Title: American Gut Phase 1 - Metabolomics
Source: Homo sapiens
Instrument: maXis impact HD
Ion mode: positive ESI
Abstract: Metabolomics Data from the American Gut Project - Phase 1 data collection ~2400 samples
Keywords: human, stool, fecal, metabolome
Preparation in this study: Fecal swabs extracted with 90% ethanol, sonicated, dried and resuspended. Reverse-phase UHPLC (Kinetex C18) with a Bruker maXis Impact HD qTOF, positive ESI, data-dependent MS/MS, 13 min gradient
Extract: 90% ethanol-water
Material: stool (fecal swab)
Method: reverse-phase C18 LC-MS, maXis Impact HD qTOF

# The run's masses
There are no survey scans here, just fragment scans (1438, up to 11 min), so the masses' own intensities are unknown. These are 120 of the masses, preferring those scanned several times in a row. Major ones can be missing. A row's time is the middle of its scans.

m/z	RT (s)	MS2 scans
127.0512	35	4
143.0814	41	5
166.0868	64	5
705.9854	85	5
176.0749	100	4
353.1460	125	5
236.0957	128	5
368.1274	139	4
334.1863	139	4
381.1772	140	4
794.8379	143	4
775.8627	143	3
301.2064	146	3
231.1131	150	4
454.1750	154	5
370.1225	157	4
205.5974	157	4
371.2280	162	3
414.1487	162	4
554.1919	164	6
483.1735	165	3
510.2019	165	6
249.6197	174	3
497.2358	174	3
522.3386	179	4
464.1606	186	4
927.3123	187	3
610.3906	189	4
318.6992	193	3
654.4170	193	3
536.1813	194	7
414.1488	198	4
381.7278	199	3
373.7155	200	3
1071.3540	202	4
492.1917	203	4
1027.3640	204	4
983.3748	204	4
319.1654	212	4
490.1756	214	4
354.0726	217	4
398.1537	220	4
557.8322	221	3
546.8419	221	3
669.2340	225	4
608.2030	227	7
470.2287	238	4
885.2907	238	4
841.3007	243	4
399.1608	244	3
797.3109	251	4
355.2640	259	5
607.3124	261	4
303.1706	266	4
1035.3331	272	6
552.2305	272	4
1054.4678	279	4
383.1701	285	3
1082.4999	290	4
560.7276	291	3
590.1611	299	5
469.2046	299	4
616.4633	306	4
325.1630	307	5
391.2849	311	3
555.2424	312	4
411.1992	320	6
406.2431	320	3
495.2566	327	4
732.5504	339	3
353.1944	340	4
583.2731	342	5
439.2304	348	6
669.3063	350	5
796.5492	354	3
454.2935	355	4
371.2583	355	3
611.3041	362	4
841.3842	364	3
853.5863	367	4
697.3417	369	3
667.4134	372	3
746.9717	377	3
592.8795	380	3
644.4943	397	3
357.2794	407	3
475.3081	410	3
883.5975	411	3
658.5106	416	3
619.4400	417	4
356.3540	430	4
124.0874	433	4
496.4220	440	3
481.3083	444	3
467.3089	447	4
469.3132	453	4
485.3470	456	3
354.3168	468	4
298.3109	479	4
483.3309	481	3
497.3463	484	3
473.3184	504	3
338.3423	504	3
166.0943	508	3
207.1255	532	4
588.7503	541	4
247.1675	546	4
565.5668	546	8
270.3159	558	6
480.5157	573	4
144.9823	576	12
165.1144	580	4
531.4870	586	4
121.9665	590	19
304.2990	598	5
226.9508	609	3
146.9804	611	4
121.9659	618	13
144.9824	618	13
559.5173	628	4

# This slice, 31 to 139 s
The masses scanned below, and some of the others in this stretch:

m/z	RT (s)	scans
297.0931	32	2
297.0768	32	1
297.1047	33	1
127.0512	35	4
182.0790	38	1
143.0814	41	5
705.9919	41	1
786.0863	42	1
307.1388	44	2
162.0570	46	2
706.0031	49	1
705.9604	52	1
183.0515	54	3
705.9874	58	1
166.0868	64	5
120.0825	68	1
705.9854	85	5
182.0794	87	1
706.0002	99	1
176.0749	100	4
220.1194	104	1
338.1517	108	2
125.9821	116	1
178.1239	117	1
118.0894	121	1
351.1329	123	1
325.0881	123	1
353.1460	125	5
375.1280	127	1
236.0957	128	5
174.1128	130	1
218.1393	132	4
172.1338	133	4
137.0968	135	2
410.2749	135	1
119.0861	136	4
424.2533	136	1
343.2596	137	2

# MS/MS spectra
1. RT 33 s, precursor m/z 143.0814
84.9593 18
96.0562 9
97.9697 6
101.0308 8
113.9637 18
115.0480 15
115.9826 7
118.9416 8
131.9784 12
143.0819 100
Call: Ion formula C6H11N2O2+; adduct and structure open. This scan alone may not settle the call.

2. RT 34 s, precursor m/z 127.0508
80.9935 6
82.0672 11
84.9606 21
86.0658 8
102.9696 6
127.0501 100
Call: Ion formula C5H7N2O2+; adduct and structure open. This scan alone may not settle the call.

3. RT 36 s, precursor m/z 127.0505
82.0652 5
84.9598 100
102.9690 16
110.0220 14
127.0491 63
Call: C5H7N2O2+; most likely C5H6N2O2 as [M+H]+. No structure assigned. Much of the strong signal is not assigned to this ion.

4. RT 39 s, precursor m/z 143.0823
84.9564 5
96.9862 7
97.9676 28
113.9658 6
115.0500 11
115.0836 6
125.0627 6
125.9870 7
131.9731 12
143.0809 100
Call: Ion formula C6H11N2O2+; adduct and structure open. This scan alone may not settle the call.

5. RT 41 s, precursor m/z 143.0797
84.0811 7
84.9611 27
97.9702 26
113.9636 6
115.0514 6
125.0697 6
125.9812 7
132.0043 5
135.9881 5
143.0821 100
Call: Losses from the precursor: H2O to 125.0697. Formula: undetermined. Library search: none.

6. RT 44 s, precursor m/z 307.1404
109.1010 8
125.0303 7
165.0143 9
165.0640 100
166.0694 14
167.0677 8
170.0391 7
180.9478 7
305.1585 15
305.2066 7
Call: Fragments with one fitting formula: 109.1010 C8H13+. Formula: undetermined. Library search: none.

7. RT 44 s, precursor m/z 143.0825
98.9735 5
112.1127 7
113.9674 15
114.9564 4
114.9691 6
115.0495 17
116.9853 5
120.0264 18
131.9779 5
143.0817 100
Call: Best ion formula, uncertain: C6H11N2O2+. This scan alone may not settle the call.

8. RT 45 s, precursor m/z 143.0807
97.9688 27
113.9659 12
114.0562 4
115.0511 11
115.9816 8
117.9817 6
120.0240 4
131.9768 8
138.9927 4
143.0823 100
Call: Best ion formula, uncertain: C6H11N2O2+. This scan alone may not settle the call.

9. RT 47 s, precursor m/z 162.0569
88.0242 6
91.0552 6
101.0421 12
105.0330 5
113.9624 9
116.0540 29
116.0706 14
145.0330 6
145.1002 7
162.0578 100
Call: Fragments with one fitting formula: 116.0706 C5H10NO2+. Formula: undetermined. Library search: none.

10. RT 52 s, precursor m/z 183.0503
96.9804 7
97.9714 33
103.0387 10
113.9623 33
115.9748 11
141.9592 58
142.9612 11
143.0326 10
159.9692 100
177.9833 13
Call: Reads as inorganic or metal-containing ion.

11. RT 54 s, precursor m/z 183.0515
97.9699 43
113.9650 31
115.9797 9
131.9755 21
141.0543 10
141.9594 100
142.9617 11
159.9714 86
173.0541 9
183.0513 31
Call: Reads as inorganic or metal-containing ion.

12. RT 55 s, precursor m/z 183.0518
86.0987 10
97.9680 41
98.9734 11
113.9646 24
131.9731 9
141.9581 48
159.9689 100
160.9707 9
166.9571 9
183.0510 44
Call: Reads as inorganic or metal-containing ion.

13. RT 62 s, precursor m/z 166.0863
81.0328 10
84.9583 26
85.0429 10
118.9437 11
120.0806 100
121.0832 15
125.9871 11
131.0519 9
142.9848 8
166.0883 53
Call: Losses from the precursor: CH2O2 to 120.0806. Fragments with one fitting formula: 120.0806 C8H10N+. Possible markers: 120.0806 (phenylalanine immonium). Candidate ion formulas, none certain: C9H12NO2+, score 0.43. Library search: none.

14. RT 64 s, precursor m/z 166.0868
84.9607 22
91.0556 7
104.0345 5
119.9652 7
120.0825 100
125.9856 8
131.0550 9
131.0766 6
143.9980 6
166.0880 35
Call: Ion formula C9H12NO2+; adduct and structure open. This scan alone may not settle the call.

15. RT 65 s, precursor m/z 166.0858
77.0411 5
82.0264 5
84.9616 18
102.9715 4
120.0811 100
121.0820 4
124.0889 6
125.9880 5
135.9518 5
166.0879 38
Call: Likely Phenylalanine, NC(Cc1ccccc1)C(=O)O (C9H11NO2, [M+H]+).
Peak formulas, by exact mass:
  120.0811 C8H10N+ phenylalanine immonium
  166.0879 C9H12NO2+ (precursor)
Chance of each structure for C9H11NO2 [M+H]+:
  Phenylalanine, NC(Cc1ccccc1)C(=O)O: 0.81
  something else: 0.19

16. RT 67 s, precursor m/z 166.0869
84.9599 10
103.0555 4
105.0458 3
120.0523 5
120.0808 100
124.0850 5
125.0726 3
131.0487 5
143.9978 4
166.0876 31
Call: Phenylalanine, NC(Cc1ccccc1)C(=O)O; C9H11NO2, [M+H]+. No standard was run. Class: Carboxylic acids and derivatives. This scan alone may not settle the call.
Peak formulas, by exact mass:
  120.0808 C8H10N+ phenylalanine immonium
  131.0487 C9H7O+ loss of H2O + NH3
  166.0876 C9H12NO2+ (precursor)
Chance of each structure for C9H11NO2 [M+H]+:
  Phenylalanine, NC(Cc1ccccc1)C(=O)O: 0.90
  something else: 0.10

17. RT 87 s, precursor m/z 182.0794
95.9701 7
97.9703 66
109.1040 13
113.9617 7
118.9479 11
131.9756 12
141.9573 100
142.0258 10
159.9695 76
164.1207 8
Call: Reads as inorganic or metal-containing ion.

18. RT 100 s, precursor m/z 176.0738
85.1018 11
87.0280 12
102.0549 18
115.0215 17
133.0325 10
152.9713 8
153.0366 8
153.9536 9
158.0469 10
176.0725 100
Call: Best ion formula, uncertain: C7H14NO2S+. This spectrum alone may not be enough to confirm it.

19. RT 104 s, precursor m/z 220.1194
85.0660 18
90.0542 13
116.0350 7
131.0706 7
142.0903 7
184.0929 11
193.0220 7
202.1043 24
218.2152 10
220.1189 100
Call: Best ion formula, uncertain: C9H18NO5+. This scan alone may not settle the call.

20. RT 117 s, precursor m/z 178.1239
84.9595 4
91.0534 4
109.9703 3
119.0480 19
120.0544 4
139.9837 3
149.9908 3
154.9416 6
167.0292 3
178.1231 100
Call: Ion formula C11H16NO+; adduct and structure open. This scan alone may not settle the call.

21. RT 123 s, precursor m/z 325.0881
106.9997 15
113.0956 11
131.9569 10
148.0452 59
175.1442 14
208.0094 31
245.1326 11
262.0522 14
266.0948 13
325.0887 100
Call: Best ion formula, uncertain: C11H21N2O5S2+. This scan alone may not settle the call.

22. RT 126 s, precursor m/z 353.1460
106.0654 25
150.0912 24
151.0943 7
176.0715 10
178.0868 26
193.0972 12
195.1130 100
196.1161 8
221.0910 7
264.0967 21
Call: C15H21N4O6+; most likely C15H20N4O6 as [M+H]+. No structure assigned.
Peak formulas, by exact mass:
  106.0654 C7H8N+
  150.0912 C9H12NO+
  178.0868 C10H12NO2+ loss of C5H9N3O4
  193.0972 C10H13N2O2+ loss of C5H8N2O4
  195.1130 C10H15N2O2+ loss of C5H6N2O4
  221.0910 C11H13N2O3+ loss of C4H8N2O3
  264.0967 C12H14N3O4+ loss of C3H7NO2

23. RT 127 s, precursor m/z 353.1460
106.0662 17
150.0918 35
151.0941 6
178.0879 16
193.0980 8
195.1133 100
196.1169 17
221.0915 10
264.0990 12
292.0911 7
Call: C15H21N4O6+; most likely C15H20N4O6 as [M+H]+. No structure assigned.
Peak formulas, by exact mass:
  150.0918 C9H12NO+
  195.1133 C10H15N2O2+ loss of C5H6N2O4
  221.0915 C11H13N2O3+ loss of C4H8N2O3
  292.0911 C13H14N3O5+ loss of C2H7NO

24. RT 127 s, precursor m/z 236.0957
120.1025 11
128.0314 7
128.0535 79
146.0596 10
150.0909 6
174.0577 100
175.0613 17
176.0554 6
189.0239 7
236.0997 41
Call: Candidate ion formulas, none certain: C9H18NO4S+, score 0.55. Under C9H18NO4S+: assigned product ions: 174.0577 C7H12NO2S+, 150.0909 C9H12NO+, 146.0596 C9H8NO+, 128.0535 C6H10NS+, 120.1025 C5H14NO2+. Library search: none.

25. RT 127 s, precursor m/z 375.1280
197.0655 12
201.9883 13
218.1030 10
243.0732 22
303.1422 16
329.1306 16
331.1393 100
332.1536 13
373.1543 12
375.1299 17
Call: Comes out with scan 22, and the two masses fit one molecule, C15H20N4O6, as [M+H]+ there and [M+Na]+ here. The ion is then C15H20N4NaO6+.

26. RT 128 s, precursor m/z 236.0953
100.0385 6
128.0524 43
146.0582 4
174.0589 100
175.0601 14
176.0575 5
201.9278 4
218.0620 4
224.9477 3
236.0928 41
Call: Best ion formula, uncertain: C9H18NO4S+.
Peak formulas, by exact mass:
  100.0385 C4H6NO2+ loss of C5H12O2S
  128.0524 C6H10NS+ loss of C3H8O4
  174.0589 C7H12NO2S+ loss of C2H6O2
  236.0928 C9H18NO4S+ (precursor)

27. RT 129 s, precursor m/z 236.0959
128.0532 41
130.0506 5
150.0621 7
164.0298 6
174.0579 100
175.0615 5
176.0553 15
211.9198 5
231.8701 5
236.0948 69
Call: Fragments with one fitting formula: 130.0506 C5H8NO3+. Candidate ion formulas, none certain: C9H18NO4S+, score 0.13. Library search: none.

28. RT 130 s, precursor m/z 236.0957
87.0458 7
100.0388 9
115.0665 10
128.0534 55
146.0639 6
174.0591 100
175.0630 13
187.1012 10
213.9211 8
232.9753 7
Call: Fragments with one fitting formula: 100.0388 C4H6NO2+. Candidate ion formulas, none certain: C9H18NO4S+, score 0.36. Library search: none.

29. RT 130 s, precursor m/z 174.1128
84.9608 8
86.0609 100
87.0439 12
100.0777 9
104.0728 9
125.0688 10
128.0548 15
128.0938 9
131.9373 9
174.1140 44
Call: Best ion formula, uncertain: C8H16NO3+. This scan alone may not settle the call.
Peak formulas, by exact mass:
  86.0609 C4H8NO+ loss of C4H8O2
  87.0439 C4H7O2+ loss of C4H9NO
  174.1140 C8H16NO3+ (precursor)

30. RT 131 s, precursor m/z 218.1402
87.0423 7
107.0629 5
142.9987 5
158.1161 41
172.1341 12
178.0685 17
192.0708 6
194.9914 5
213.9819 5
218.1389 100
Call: Ion formula C10H20NO4+; adduct and structure open. This scan alone may not settle the call.

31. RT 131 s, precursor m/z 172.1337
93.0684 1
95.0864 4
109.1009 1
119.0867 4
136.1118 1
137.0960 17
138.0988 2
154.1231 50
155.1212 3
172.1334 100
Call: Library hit: gabapentin; C9H17NO2; [M+H]+; NCC1(CC(=O)O)CCCCC1. (Carboxylic acids and derivatives).
Peak formulas, by exact mass:
  136.1118 C9H14N+ loss of 2 H2O
  137.0960 C9H13O+ loss of H2O + NH3
  154.1231 C9H16NO+ loss of H2O
  172.1334 C9H18NO2+ (precursor)

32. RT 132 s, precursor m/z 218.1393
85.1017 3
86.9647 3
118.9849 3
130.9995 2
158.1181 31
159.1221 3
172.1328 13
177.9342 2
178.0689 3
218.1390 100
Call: Ion formula C10H20NO4+; adduct and structure open. Class: Carboxylic acids and derivatives.
Peak formulas, by exact mass:
  85.1017 C6H13+ loss of C4H7NO4
  158.1181 C8H16NO2+ loss of C2H4O2
  172.1328 C9H18NO2+ loss of CH2O2
  218.1390 C10H20NO4+ (precursor)

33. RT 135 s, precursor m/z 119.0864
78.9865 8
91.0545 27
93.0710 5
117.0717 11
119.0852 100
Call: Ion formula C9H11+; adduct and structure open.
Peak formulas, by exact mass:
  91.0545 C7H7+ loss of C2H4
  119.0852 C9H11+ (precursor)

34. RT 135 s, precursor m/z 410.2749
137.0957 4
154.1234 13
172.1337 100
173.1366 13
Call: Fragments with one fitting formula: 172.1337 C9H18NO2+. Candidate ion formulas, none certain: C19H40NO8+, score 0.39. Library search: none.

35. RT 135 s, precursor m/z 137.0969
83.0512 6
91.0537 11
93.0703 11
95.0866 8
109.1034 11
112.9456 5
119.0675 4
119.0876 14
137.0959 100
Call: Ion formula C9H13O+; adduct and structure open. This scan alone may not settle the call.

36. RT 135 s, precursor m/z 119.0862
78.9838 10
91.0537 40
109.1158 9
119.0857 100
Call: Best ion formula, uncertain: C9H11+.
Peak formulas, by exact mass:
  91.0537 C7H7+ loss of C2H4
  119.0857 C9H11+ (precursor)

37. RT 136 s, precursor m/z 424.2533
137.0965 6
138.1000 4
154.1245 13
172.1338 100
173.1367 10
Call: Fragments with one fitting formula: 172.1338 C9H18NO2+, 137.0965 C9H13O+. Candidate ion formulas, none certain: C19H38NO9+, score 0.12. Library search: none.

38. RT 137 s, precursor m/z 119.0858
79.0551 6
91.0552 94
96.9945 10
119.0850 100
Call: Best ion formula, uncertain: C9H11+.

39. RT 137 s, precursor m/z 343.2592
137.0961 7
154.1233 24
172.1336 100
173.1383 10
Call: Appears at about the same time as scan 31, and together they fit one molecule, C9H17NO2, as [M+H]+ there and [2M+H]+ here. So this ion is probably C18H35N2O4+.
Peak formulas, by exact mass:
  137.0961 C9H13O+
  154.1233 C9H16NO+ loss of C9H19NO3
  172.1336 C9H18NO2+ loss of C9H17NO2

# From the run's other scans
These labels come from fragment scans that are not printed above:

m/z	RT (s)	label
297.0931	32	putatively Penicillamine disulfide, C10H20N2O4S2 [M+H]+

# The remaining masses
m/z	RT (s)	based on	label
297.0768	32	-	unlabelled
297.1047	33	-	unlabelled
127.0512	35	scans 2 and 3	probably C5H6N2O2 [M+H]+ (the spectrum may be mixed)
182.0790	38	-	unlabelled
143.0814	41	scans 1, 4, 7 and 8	probably C6H11N2O2+
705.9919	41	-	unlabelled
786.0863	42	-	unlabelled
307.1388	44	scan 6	unlabelled
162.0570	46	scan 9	unlabelled
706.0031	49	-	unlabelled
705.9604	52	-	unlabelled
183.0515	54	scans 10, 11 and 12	probably an inorganic or metal-containing ion
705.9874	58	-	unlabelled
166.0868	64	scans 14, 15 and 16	likely Phenylalanine, C9H11NO2 [M+H]+
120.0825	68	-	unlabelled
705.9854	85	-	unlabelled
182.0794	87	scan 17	probably an inorganic or metal-containing ion
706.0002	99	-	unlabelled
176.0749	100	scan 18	tentatively C7H14NO2S+
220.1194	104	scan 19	tentatively C9H18NO5+
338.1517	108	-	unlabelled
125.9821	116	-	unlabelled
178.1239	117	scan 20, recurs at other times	probably C11H16NO+ (perhaps background, or a peak's tail)
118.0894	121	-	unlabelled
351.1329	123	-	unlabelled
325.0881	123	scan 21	tentatively C11H21N2O5S2+
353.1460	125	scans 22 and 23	probably C15H20N4O6 [M+H]+
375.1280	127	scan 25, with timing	probably [M+Na]+ of the molecule that gives 353.1460 (C15H20N4O6)
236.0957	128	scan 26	tentatively C9H18NO4S+
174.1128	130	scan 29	tentatively C8H16NO3+
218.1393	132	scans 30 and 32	probably C10H20NO4+
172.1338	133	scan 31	putatively gabapentin, C9H17NO2 [M+H]+
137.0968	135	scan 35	probably C9H13O+
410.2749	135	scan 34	unlabelled
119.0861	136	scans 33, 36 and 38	C9H11+
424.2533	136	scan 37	unlabelled
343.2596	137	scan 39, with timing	probably [2M+H]+ of the molecule that gives 172.1338 (putatively gabapentin)

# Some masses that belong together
- At 125 s, 2 masses probably come from one molecule, C15H20N4O6: 353.1460 [M+H]+ and 375.1280 [M+Na]+.
- At 133 s, 2 masses probably come from one molecule, putatively gabapentin (C9H17NO2): 172.1338 [M+H]+ and 343.2596 [2M+H]+.